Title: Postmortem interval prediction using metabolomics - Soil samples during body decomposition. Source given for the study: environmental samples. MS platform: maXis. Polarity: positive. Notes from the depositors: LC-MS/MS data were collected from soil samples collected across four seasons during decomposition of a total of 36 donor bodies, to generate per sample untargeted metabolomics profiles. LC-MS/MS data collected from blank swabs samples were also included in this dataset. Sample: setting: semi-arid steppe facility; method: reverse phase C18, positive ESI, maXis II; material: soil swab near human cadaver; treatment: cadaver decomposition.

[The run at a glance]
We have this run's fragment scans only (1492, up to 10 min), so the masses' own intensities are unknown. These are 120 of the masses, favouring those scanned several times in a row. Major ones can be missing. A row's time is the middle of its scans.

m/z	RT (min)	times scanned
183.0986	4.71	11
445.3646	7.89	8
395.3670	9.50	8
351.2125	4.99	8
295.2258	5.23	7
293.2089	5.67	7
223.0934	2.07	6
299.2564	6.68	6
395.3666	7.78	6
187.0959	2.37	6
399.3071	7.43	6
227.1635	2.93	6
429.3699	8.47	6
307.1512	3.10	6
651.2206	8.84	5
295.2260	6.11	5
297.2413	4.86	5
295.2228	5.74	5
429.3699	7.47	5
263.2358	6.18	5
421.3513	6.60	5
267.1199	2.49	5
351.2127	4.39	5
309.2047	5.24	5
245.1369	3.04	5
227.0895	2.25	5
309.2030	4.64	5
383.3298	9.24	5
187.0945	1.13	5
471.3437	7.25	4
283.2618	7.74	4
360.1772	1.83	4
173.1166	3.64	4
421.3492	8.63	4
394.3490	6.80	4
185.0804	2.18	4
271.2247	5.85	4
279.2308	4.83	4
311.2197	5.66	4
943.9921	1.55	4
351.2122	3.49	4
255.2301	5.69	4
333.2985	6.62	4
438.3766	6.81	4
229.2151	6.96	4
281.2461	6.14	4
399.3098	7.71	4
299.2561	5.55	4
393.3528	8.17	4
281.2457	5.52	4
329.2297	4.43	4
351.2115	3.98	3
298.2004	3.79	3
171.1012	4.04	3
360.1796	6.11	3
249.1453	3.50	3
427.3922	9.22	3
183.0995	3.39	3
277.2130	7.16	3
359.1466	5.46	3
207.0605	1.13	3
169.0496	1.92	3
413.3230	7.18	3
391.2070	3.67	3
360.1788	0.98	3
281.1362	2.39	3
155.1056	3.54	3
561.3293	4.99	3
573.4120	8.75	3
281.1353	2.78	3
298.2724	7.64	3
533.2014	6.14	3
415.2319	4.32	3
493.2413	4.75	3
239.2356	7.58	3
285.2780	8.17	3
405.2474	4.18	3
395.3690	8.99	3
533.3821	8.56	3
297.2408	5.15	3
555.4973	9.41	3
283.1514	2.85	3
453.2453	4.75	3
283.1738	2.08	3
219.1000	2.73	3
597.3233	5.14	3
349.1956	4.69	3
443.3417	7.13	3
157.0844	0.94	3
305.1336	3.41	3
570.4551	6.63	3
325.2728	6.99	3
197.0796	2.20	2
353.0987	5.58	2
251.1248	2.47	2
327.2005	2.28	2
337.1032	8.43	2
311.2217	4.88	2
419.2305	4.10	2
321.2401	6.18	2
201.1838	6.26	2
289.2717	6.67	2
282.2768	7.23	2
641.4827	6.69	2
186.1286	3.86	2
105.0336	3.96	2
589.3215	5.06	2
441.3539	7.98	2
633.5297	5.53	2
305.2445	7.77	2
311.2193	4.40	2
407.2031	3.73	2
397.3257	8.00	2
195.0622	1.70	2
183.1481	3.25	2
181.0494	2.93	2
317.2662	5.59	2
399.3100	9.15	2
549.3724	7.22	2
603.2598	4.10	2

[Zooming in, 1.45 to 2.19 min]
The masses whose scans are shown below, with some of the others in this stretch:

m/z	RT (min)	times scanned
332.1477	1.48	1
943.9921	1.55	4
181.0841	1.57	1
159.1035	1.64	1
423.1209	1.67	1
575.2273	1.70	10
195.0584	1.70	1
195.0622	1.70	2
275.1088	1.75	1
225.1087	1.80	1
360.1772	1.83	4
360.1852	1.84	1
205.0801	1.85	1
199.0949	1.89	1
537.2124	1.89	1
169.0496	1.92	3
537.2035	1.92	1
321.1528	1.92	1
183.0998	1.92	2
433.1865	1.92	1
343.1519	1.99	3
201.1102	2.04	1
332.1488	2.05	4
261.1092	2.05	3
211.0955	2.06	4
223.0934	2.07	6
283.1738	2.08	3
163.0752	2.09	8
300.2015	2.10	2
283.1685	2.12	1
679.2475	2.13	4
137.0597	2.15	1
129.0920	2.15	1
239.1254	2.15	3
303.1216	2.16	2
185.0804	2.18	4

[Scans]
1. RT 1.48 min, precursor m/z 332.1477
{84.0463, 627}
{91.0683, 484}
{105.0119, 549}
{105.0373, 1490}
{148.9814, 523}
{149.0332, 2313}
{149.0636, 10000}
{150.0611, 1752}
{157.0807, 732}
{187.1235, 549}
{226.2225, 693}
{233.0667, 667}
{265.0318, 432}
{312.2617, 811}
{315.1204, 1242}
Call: The ion is C18H22NO5+. A better scan would help confirm this. Much of the strong signal is not assigned to this ion.

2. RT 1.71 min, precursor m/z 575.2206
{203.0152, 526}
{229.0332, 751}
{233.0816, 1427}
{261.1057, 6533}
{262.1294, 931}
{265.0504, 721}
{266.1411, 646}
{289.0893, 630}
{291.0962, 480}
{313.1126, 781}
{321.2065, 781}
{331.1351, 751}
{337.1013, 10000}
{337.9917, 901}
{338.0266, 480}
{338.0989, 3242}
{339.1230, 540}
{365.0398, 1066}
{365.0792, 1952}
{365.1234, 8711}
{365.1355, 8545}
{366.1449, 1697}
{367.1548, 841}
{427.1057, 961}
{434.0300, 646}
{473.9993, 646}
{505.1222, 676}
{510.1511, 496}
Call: Likely formula C31H36O9 ([M+Na]+, ion C31H36NaO9+). A better scan would help confirm this.
Assigned peaks:
  427.1057 C22H19O9+
  337.1013 C18H18NaO5+
  291.0962 C17H16NaO3+
  233.0816 C13H13O4+
  203.0152 C5H8NaO7+

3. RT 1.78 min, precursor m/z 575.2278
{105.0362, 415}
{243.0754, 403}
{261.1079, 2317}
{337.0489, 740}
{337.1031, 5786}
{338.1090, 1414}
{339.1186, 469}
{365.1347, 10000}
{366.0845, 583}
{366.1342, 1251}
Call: Likely formula C31H36O9 ([M+Na]+, ion C31H36NaO9+).
Assigned peaks:
  337.0489 C13H14NaO9+
  261.1079 C13H18NaO4+
  243.0754 C16H12NaO+

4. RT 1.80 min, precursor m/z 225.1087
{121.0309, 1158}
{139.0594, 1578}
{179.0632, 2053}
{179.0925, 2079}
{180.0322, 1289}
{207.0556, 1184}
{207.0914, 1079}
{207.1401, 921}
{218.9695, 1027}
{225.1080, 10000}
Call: Ion formula probably C10H18NaO4+. A better scan would help confirm this.

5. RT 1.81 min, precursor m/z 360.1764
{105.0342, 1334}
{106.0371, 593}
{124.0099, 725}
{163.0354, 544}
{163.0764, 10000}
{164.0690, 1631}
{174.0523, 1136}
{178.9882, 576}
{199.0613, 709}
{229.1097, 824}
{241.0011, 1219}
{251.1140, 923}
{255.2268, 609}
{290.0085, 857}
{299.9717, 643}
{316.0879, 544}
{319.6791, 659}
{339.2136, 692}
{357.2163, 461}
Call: [M+NH4]+ of C20H22O5; a weak lead is Di(propylene glycol) dibenzoate, CC(COCC(C)OC(=O)c1ccccc1)OC(=O)c1ccccc1 or something close to it. A better scan would help confirm this.
Assigned peaks:
  199.0613 C9H11O5+
  164.0690 C9H10NO2+
  163.0764 C10H11O2+
  105.0342 C7H5O+
Structure candidates for C20H22O5 [M+NH4]+, most likely first:
  Di(propylene glycol) dibenzoate, CC(COCC(C)OC(=O)c1ccccc1)OC(=O)c1ccccc1 26%
  2-(2-benzoyloxypropoxy)propyl benzoate, CC(COC(=O)c1ccccc1)OCC(C)OC(=O)c1ccccc1 9%
  2-(1-benzoyloxypropan-2-yloxy)propyl benzoate, CC(COC(=O)c1ccccc1)OC(C)COC(=O)c1ccccc1 8%
  3-(3-benzoyloxypropoxy)propyl benzoate, O=C(OCCCOCCCOC(=O)c1ccccc1)c1ccccc1 6%
  none of these 51%

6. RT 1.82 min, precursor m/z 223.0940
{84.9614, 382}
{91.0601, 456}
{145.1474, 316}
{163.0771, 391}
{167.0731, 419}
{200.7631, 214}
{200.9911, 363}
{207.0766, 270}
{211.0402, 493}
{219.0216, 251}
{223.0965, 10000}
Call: Ion formula probably C10H16NaO4+. A better scan would help confirm this.

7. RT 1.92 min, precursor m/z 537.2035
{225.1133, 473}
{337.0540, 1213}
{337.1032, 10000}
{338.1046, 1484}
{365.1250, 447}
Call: Tentative formulas, best first: C20H33N4O13+, score 0.11.

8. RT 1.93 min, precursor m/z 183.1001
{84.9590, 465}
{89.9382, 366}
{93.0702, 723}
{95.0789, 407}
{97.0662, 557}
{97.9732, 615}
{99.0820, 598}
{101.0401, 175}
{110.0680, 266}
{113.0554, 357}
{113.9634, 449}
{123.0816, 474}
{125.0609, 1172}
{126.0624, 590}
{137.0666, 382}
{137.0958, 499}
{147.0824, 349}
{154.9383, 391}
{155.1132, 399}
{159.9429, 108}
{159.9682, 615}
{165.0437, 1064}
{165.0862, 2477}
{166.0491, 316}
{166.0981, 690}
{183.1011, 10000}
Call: Likely formula C10H14O3 ([M+H]+, ion C10H15O3+).

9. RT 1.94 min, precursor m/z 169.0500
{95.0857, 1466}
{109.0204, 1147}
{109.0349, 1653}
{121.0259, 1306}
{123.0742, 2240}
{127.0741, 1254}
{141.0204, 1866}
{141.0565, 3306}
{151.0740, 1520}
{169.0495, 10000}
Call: The ion is C8H9O4+. A better scan would help confirm this.

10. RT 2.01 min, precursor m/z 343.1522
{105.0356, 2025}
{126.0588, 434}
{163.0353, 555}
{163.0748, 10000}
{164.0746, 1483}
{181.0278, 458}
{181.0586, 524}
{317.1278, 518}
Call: [M+H]+ of C20H22O5; best candidate, uncertain: Di(propylene glycol) dibenzoate, CC(COCC(C)OC(=O)c1ccccc1)OC(=O)c1ccccc1. Class: Benzene and substituted derivatives. A better scan would help confirm this.
Assigned peaks:
  163.0748 C10H11O2+
Structure candidates for C20H22O5 [M+H]+, most likely first:
  Di(propylene glycol) dibenzoate, CC(COCC(C)OC(=O)c1ccccc1)OC(=O)c1ccccc1 57%
  2-(2-benzoyloxypropoxy)propyl benzoate, CC(COC(=O)c1ccccc1)OCC(C)OC(=O)c1ccccc1 10%
  3-(3-benzoyloxypropoxy)propyl benzoate, O=C(OCCCOCCCOC(=O)c1ccccc1)c1ccccc1 9%
  2-(1-benzoyloxypropan-2-yloxy)propyl benzoate, CC(COC(=O)c1ccccc1)OC(C)COC(=O)c1ccccc1 8%
  none of these 16%

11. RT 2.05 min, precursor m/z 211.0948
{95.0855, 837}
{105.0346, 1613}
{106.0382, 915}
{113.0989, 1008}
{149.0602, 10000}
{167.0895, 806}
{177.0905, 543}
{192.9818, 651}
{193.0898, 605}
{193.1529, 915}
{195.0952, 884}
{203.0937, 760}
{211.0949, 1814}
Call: [M+H]+ of C11H14O4, probably 2-(2-Hydroxyethoxy)ethyl benzoate, O=C(OCCOCCO)c1ccccc1. Class: Benzene and substituted derivatives. A better scan would help confirm this.
Assigned peaks:
  211.0949 C11H15O4+ (precursor)
  149.0602 C9H9O2+
  105.0346 C7H5O+ benzoyl
  95.0855 C7H11+
Structure candidates for C11H14O4 [M+H]+, most likely first:
  2-(2-Hydroxyethoxy)ethyl benzoate, O=C(OCCOCCO)c1ccccc1 77%
  none of these 23%

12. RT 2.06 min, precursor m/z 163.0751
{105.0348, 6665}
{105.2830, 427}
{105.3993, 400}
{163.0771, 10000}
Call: The ion is C10H11O2+. A better scan would help confirm this.
Assigned peaks:
  163.0771 C10H11O2+ (precursor)
  105.0348 C7H5O+
Structure candidates for C10H10O2 [M+H]+, most likely first:
  Benzoylacetone, CC(=O)CC(=O)c1ccccc1 26%
  Allyl benzoate, C=CCOC(=O)c1ccccc1 19%
  none of these 55%

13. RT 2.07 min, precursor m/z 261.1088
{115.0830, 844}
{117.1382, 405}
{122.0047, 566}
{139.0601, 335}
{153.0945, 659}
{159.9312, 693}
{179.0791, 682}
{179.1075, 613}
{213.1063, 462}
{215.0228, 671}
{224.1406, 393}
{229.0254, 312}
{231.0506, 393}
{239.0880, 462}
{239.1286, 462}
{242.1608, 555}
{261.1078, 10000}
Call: Ion formula probably C13H18NaO4+. Another ion of the same compound would help confirm this.

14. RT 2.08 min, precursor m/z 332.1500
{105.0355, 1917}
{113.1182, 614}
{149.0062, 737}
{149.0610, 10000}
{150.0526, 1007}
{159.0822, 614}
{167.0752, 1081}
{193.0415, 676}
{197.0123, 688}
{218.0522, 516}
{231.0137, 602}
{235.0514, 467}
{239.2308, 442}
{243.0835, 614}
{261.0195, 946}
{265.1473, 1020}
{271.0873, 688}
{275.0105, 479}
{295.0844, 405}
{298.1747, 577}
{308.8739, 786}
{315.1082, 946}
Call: [M+NH4]+ of C18H18O5, probably Diethylene glycol dibenzoate, O=C(OCCOCCOC(=O)c1ccccc1)c1ccccc1. A better scan would help confirm this.
Assigned peaks:
  159.0822 C11H11O+
  149.0610 C9H9O2+
Structure candidates for C18H18O5 [M+NH4]+, most likely first:
  Diethylene glycol dibenzoate, O=C(OCCOCCOC(=O)c1ccccc1)c1ccccc1 73%
  none of these 27%

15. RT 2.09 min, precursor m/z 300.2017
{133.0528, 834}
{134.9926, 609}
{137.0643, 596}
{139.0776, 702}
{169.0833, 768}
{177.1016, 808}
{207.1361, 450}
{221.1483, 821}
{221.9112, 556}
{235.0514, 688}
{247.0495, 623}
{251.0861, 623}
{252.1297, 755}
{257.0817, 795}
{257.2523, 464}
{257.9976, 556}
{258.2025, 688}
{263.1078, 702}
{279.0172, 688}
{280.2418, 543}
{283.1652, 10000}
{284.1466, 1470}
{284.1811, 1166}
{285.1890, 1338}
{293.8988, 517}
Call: The ion is C12H30NO7+. A better scan would help confirm this.

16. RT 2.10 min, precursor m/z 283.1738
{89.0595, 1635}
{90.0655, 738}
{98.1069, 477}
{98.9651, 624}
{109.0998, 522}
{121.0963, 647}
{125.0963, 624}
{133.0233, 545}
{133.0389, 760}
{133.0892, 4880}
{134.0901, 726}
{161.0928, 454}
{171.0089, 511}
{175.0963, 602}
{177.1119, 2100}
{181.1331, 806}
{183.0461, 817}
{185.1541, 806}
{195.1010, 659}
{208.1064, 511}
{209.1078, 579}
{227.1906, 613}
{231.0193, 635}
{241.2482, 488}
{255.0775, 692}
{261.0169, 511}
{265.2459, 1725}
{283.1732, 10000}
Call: Ion formula probably C12H27O7+.

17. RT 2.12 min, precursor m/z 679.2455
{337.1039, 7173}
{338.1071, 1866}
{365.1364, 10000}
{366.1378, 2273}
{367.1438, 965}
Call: Tentative formulas, best first: C29H43O18+, score 0.20.

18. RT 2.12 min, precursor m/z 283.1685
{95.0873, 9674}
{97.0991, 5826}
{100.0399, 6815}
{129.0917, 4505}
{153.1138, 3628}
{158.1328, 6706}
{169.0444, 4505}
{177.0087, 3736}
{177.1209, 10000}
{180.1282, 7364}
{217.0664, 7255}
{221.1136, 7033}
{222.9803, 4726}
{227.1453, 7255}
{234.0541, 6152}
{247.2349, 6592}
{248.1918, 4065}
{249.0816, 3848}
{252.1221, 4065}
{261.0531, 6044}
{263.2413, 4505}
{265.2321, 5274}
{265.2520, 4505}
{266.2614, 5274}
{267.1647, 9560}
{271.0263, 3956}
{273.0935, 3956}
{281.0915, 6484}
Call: Ion formula probably C19H23O2+. Another ion of the same compound would help confirm this. Much of the strong signal is not assigned to this ion.

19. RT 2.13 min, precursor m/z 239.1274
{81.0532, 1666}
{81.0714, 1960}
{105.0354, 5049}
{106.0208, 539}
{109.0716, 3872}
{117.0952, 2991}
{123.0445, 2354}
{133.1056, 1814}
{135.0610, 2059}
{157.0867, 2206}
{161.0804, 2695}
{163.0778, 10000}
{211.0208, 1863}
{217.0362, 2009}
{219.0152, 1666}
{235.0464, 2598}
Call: The ion is C13H19O4+. A better scan would help confirm this.

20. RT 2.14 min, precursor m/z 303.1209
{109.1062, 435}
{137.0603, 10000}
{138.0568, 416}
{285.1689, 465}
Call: Ion formula probably C17H19O5+. A better scan would help confirm this.
Assigned peaks:
  137.0603 C8H9O2+

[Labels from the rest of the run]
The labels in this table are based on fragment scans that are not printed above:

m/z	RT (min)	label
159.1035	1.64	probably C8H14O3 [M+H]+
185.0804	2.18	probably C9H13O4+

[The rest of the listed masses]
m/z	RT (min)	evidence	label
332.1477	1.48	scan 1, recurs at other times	probably C18H22NO5+ (the spectrum may be mixed) (perhaps background, or a peak's tail)
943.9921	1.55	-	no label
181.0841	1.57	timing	probably [M+Na]+ of the molecule that gives 159.1035 (C8H14O3)
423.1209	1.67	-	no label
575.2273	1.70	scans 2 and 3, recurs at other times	probably C31H36O9 [M+Na]+ (perhaps background, or a peak's tail)
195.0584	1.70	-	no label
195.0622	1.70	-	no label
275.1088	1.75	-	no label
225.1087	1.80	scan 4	tentatively C10H18NaO4+
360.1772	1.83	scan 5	tentatively Di(propylene glycol) dibenzoate or an isomer, C20H22O5 [M+NH4]+, usually a lab contaminant
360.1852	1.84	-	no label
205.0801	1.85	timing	probably [M+Na]+ of the molecule that gives 183.0998 (C10H14O3)
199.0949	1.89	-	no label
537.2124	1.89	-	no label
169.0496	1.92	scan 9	probably C8H9O4+
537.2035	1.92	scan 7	no label
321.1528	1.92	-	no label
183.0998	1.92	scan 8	probably C10H14O3 [M+H]+
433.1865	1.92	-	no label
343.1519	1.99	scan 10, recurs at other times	tentatively Di(propylene glycol) dibenzoate, C20H22O5 [M+H]+, usually a lab contaminant (perhaps background, or a peak's tail)
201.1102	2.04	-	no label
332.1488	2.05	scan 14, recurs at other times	likely Diethylene glycol dibenzoate, C18H18O5 [M+NH4]+, usually a lab contaminant (perhaps background, or a peak's tail)
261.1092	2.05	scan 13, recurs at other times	tentatively C13H18NaO4+ (perhaps background, or a peak's tail)
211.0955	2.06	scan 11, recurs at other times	likely 2-(2-Hydroxyethoxy)ethyl benzoate, C11H14O4 [M+H]+, usually a lab contaminant (perhaps background, or a peak's tail)
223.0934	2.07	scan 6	tentatively C10H16NaO4+
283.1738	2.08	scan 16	tentatively C12H27O7+, in a PEG-type series, so probably a contaminant
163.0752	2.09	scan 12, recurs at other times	probably C10H11O2+ (perhaps background, or a peak's tail)
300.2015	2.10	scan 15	probably C12H30NO7+
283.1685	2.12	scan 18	tentatively C19H23O2+ (the spectrum may be mixed)
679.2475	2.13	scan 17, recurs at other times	no label (perhaps background, or a peak's tail)
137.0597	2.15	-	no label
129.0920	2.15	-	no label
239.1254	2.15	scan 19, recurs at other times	probably C13H19O4+ (perhaps background, or a peak's tail)
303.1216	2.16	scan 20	tentatively C17H19O5+

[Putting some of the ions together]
- At 1.64 min, 2 masses probably come from one molecule, C8H14O3: 159.1035 [M+H]+ and 181.0841 [M+Na]+.
- At 1.92 min, 2 masses probably come from one molecule, C10H14O3: 183.0998 [M+H]+ and 205.0801 [M+Na]+.